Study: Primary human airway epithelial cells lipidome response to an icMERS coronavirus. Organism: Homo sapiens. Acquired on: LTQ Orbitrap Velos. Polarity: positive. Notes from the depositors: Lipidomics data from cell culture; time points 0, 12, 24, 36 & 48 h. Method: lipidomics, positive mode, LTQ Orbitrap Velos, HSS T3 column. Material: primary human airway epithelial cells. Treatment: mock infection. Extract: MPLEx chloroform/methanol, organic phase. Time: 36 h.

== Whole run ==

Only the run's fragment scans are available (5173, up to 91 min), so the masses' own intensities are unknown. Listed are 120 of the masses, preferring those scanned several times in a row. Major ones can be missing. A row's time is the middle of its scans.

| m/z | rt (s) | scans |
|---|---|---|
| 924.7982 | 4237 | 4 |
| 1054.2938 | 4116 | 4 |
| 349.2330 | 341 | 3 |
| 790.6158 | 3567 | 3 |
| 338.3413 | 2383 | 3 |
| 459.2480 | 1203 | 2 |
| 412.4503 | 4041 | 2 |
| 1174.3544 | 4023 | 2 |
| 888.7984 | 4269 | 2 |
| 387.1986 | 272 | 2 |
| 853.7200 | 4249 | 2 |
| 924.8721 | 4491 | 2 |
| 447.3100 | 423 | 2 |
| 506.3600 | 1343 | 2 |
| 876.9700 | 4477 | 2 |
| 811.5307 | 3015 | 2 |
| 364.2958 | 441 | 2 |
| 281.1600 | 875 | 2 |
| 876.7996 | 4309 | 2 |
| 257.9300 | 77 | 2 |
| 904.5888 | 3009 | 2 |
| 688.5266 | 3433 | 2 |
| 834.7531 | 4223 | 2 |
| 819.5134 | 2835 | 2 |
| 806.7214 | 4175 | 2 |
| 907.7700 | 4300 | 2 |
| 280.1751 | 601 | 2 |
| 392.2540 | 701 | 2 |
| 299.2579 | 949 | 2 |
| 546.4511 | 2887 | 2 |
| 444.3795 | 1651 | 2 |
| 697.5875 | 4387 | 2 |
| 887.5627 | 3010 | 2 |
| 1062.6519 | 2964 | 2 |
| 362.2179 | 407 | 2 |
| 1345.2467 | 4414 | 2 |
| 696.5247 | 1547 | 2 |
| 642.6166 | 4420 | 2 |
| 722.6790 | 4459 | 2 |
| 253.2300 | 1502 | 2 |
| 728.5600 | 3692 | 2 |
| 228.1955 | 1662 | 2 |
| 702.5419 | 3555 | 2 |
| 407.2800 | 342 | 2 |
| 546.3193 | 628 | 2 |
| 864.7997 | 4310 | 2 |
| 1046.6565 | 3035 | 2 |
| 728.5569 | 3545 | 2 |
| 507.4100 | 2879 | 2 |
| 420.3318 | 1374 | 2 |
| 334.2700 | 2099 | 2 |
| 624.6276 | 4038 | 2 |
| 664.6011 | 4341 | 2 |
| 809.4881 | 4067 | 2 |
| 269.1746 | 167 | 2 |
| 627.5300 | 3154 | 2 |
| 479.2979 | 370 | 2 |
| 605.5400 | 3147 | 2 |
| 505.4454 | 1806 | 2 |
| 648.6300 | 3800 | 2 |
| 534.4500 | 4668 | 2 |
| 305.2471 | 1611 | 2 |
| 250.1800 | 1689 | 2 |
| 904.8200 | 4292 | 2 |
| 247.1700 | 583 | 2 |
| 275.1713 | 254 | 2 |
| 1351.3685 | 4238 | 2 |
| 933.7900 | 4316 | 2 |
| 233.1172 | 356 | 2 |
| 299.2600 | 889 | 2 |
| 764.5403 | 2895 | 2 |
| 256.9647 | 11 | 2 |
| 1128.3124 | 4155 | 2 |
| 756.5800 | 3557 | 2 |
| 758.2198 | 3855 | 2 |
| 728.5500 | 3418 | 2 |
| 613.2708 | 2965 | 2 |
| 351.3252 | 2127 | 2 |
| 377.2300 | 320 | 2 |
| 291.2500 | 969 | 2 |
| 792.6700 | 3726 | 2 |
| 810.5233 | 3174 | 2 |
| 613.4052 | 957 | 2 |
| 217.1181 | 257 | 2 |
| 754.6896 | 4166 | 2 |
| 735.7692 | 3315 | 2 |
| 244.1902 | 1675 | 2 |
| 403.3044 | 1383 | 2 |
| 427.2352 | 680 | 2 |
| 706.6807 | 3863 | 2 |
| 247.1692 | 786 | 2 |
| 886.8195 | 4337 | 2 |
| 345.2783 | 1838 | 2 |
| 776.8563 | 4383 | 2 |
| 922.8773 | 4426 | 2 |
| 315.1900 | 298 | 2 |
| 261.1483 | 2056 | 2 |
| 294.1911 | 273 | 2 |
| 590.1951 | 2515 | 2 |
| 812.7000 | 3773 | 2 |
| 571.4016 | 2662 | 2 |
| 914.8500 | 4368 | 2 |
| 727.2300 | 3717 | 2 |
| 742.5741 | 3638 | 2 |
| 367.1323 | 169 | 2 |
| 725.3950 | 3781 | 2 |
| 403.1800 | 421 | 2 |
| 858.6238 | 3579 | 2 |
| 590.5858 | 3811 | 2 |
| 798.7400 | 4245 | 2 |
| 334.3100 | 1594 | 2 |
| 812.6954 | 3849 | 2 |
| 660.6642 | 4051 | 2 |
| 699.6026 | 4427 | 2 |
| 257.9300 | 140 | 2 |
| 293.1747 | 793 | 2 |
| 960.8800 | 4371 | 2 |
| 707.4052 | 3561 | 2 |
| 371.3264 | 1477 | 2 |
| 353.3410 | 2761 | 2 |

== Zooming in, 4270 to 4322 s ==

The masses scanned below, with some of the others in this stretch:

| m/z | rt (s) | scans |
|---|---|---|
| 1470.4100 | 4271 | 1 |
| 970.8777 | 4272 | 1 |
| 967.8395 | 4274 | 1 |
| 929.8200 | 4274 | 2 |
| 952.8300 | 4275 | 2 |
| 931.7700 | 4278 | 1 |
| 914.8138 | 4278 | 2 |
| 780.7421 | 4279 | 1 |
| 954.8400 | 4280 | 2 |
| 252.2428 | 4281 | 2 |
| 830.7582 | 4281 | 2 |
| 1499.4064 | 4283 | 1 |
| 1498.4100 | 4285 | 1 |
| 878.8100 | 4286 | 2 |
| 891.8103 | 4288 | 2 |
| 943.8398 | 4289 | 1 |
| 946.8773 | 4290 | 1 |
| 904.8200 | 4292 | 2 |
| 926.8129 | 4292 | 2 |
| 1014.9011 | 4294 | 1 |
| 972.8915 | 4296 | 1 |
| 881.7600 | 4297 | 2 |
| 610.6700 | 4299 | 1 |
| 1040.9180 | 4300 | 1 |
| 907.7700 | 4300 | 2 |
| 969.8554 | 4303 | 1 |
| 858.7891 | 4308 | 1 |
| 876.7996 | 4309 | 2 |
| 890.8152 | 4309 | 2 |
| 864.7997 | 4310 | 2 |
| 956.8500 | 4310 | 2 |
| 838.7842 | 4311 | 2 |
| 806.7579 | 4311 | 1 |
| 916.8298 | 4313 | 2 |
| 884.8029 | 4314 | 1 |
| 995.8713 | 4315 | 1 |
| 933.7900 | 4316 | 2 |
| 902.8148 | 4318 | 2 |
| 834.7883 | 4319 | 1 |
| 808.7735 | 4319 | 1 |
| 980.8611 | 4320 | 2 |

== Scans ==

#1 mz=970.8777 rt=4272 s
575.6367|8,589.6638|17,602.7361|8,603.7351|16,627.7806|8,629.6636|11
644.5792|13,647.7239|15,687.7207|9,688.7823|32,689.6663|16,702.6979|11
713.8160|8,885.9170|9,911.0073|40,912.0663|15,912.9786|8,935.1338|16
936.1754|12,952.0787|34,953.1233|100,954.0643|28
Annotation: Peaks explained: 644.5792 C38H78NO6+, 589.6638 C42H85+. Best ion formula, uncertain: C62H116NO6+.

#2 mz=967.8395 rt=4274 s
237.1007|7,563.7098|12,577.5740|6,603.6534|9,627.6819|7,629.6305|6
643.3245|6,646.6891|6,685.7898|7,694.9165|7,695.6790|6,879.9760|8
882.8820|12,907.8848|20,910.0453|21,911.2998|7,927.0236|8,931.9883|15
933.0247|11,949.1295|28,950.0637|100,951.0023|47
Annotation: Best ion formula, uncertain: C61H111N2O6+. Another ion of the same compound would help confirm this.

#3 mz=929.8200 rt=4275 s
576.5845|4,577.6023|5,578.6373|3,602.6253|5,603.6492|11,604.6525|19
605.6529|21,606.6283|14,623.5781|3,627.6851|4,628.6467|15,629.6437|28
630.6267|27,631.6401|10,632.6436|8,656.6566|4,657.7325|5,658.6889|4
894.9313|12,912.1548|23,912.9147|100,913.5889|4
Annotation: Best ion formula, uncertain: C58H109N2O6+. Another ion of the same compound would help confirm this.

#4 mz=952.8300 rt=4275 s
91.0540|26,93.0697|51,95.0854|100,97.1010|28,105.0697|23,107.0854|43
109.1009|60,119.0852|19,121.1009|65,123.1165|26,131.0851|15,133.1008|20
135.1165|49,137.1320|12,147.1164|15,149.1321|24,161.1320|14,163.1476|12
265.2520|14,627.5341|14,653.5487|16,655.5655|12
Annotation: C61H110NO6+; most likely C61H106O6 as [M+NH4]+. No structure assigned. Confidence 0.96. Likely class: Glycerolipids.

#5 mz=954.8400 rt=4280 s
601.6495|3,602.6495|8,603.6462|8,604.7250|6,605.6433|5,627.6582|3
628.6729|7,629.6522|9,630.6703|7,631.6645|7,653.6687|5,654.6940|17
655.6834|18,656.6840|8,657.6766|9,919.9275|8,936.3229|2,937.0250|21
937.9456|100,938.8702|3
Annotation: Best ion formula, uncertain: C61H110NO6+. The selected precursor is its M+2 isotope peak.

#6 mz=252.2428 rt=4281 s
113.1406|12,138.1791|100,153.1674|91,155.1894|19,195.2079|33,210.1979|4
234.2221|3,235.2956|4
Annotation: Composition C15H30N3+; not identified further. A better scan would help confirm this. Much of the strong signal is not assigned to this ion.

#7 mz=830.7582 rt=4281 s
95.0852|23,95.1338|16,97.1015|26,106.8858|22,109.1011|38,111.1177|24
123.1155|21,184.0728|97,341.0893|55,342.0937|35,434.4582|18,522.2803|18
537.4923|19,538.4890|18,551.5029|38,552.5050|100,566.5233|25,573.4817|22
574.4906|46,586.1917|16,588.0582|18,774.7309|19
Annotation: Low-mass fragments fit 109.1011 C8H13+, 97.1015 C7H13+, 95.0852 C7H11+. No confident formula. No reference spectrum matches.

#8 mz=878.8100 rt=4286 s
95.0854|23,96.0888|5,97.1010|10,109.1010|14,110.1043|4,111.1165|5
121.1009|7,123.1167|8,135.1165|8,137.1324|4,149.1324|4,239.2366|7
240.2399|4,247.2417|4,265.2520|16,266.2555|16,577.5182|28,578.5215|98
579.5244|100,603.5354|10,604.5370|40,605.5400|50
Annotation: Low-mass fragments fit 135.1165 C10H15+, 123.1167 C9H15+, 109.1010 C8H13+, 97.1010 C7H13+, 95.0854 C7H11+. No confident formula. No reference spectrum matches.

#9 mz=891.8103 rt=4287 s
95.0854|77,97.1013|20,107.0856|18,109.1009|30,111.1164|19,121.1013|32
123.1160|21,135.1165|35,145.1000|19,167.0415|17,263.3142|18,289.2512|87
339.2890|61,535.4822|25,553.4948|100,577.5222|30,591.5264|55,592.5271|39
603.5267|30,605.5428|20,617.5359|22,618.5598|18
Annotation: Low-mass fragments fit 135.1165 C10H15+, 123.1160 C9H15+, 121.1013 C9H13+, 109.1009 C8H13+, 95.0854 C7H11+. No confident formula. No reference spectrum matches.

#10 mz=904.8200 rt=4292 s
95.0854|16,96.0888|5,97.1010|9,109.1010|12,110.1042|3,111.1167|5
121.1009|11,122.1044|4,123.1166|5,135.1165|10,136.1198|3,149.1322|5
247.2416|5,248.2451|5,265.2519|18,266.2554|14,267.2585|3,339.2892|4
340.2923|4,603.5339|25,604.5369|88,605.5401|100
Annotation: Low-mass fragments fit 135.1165 C10H15+, 121.1009 C9H13+, 109.1010 C8H13+, 97.1010 C7H13+, 95.0854 C7H11+. No confident formula. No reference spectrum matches.

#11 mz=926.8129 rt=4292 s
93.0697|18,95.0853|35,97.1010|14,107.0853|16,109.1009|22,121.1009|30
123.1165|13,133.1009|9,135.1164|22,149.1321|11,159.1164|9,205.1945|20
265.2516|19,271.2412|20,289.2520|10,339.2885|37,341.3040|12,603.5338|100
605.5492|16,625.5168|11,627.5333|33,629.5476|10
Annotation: [M+NH4]+ of TG 56:5, C59H104O6 (rule-based lipid annotation).

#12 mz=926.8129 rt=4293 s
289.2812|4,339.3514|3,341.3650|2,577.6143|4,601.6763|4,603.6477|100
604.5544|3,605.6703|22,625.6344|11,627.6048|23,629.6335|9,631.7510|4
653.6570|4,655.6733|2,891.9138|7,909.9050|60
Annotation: Assigned ions: 653.6570 C46H85O+, 627.6048 C43H79O2+. Best ion formula, uncertain: C59H108NO6+.

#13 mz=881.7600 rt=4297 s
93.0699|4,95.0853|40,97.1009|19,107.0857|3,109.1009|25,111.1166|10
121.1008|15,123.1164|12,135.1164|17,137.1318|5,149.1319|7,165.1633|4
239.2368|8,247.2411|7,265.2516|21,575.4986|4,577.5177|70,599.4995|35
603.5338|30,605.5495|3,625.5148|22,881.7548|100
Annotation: Assigned product ions: 625.5148 C39H70NaO4+, 265.2516 C18H33O+, 135.1164 C10H15+, 109.1009 C8H13+, 97.1009 C7H13+, 95.0853 C7H11+. C55H102NaO6+; most likely C55H102O6 as [M+Na]+. No structure assigned. Confidence 0.89. Likely class: Glycerolipids.

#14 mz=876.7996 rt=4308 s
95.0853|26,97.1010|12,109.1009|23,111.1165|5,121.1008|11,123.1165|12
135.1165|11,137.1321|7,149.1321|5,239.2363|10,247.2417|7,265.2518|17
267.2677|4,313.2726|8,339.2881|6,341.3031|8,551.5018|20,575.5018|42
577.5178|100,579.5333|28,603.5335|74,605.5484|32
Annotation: Assigned ions: 605.5484 C39H73O4+, 603.5335 C39H71O4+, 577.5178 C37H69O4+, 575.5018 C37H67O4+. triacylglycerol; TG 52:2; C55H102O6; [M+NH4]+.

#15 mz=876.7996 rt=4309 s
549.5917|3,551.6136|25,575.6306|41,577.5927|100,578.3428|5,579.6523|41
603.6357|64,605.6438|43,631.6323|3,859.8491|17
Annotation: Peaks explained: 577.5927 C39H77O2+, 551.6136 C38H79O+. Best ion formula, uncertain: C55H106NO6+. Confidence 0.79.

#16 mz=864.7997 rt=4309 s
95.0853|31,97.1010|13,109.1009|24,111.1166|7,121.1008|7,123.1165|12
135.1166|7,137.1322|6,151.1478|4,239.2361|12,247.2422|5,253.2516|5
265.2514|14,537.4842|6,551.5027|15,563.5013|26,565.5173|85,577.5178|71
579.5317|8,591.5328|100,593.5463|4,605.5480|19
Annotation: triacylglycerol; TG 51:1; C54H102O6; [M+NH4]+.

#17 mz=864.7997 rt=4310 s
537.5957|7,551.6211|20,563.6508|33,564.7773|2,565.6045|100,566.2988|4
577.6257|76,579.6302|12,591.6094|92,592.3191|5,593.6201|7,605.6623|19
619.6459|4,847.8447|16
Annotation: Composition C54H106NO6+; not identified further. Confidence 0.98. Likely class: Glycerolipids. A better scan would help confirm this.

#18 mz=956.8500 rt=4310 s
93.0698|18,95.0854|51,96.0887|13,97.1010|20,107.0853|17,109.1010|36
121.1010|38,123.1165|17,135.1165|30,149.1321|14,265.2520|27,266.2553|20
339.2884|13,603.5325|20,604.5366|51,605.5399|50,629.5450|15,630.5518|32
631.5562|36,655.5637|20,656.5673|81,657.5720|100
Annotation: Best ion formula, uncertain: C61H112NO6+. The selected precursor is its M+2 isotope peak.

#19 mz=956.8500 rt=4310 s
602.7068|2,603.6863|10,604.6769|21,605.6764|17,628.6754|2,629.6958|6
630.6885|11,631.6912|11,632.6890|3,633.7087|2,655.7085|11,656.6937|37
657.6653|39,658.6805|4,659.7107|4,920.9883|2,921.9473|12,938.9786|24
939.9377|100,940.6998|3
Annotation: Best ion formula, uncertain: C61H112NO6+. The selected precursor is its M+2 isotope peak.

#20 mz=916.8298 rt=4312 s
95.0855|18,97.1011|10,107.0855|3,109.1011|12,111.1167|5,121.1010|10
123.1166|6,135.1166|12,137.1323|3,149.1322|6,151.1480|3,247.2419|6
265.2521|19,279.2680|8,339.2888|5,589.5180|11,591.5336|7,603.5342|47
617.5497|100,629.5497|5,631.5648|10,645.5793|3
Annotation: Level 3: TG 55:3 | C58H106O6 | [M+NH4]+.

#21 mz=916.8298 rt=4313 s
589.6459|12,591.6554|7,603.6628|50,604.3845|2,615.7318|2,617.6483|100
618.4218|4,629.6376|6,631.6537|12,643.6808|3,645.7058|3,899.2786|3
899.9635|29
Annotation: Best ion formula, uncertain: C58H110NO6+. A better scan would help confirm this.

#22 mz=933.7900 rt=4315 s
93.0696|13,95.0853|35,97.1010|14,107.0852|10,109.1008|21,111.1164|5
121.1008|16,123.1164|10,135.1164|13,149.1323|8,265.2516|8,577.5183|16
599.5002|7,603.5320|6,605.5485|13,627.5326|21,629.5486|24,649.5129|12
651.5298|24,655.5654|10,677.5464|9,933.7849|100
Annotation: Fragment formulas: 651.5298 C41H72NaO4+, 121.1008 C9H13+, 109.1008 C8H13+, 97.1010 C7H13+, 95.0853 C7H11+, 93.0696 C7H9+. Best ion formula, uncertain: C59H106NaO6+.

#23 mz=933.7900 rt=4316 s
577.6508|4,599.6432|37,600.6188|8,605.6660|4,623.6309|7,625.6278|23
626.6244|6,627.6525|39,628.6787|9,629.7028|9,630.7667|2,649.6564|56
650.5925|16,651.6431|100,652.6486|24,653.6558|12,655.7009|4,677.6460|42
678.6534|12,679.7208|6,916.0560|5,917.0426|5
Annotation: Best ion formula, uncertain: C59H106NaO6+.

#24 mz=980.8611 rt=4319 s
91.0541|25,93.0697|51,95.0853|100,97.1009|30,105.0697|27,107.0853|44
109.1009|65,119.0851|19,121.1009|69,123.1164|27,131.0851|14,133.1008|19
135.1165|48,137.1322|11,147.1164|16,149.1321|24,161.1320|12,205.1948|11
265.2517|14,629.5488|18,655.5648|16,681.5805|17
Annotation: Peaks explained: 121.1009 C9H13+, 95.0853 C7H11+. Best ion formula, uncertain: C63H114NO6+.

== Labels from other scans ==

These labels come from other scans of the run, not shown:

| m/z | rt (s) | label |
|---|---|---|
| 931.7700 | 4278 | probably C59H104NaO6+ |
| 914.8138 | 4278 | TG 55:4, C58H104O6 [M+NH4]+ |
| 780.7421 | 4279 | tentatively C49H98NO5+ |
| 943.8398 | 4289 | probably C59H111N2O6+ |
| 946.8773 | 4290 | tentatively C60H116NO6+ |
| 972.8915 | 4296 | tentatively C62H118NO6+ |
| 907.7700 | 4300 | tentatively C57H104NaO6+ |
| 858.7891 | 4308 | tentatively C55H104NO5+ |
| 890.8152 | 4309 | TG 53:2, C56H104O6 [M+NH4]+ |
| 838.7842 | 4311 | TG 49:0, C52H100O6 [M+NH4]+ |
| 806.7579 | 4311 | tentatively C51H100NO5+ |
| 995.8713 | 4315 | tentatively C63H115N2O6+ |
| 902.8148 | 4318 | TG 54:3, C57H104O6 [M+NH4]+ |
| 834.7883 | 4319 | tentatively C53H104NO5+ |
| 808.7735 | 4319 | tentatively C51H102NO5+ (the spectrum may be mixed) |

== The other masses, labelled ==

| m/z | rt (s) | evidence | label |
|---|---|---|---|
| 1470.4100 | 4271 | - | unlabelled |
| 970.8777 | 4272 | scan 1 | tentatively C62H116NO6+ |
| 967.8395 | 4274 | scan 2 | tentatively C61H111N2O6+ |
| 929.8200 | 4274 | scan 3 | tentatively C58H109N2O6+ |
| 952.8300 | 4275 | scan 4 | probably C61H106O6 [M+NH4]+ |
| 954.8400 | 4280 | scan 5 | perhaps an isotope peak of C61H110NO6+ |
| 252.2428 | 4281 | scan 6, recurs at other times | probably C15H30N3+ (the spectrum may be mixed) (perhaps background, or a peak's tail) |
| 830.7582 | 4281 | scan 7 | unlabelled |
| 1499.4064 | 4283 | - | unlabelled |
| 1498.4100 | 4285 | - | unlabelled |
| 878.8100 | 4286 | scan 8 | unlabelled |
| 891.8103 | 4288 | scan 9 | unlabelled |
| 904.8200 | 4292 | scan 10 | unlabelled |
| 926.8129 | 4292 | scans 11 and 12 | TG 56:5, C59H104O6 [M+NH4]+ |
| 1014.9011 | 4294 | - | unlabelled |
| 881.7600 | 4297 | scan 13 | probably C55H102O6 [M+Na]+ |
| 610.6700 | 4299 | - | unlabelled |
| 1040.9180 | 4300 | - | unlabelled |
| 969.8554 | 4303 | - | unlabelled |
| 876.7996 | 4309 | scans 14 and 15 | TG 52:2, C55H102O6 [M+NH4]+ |
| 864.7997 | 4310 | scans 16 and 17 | TG 51:1, C54H102O6 [M+NH4]+ |
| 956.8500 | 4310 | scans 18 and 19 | perhaps an isotope peak of C61H112NO6+ |
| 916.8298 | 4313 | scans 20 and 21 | TG 55:3, C58H106O6 [M+NH4]+ |
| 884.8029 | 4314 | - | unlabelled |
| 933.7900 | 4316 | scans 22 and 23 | tentatively C59H106NaO6+ |
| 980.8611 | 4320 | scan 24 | tentatively C63H114NO6+ |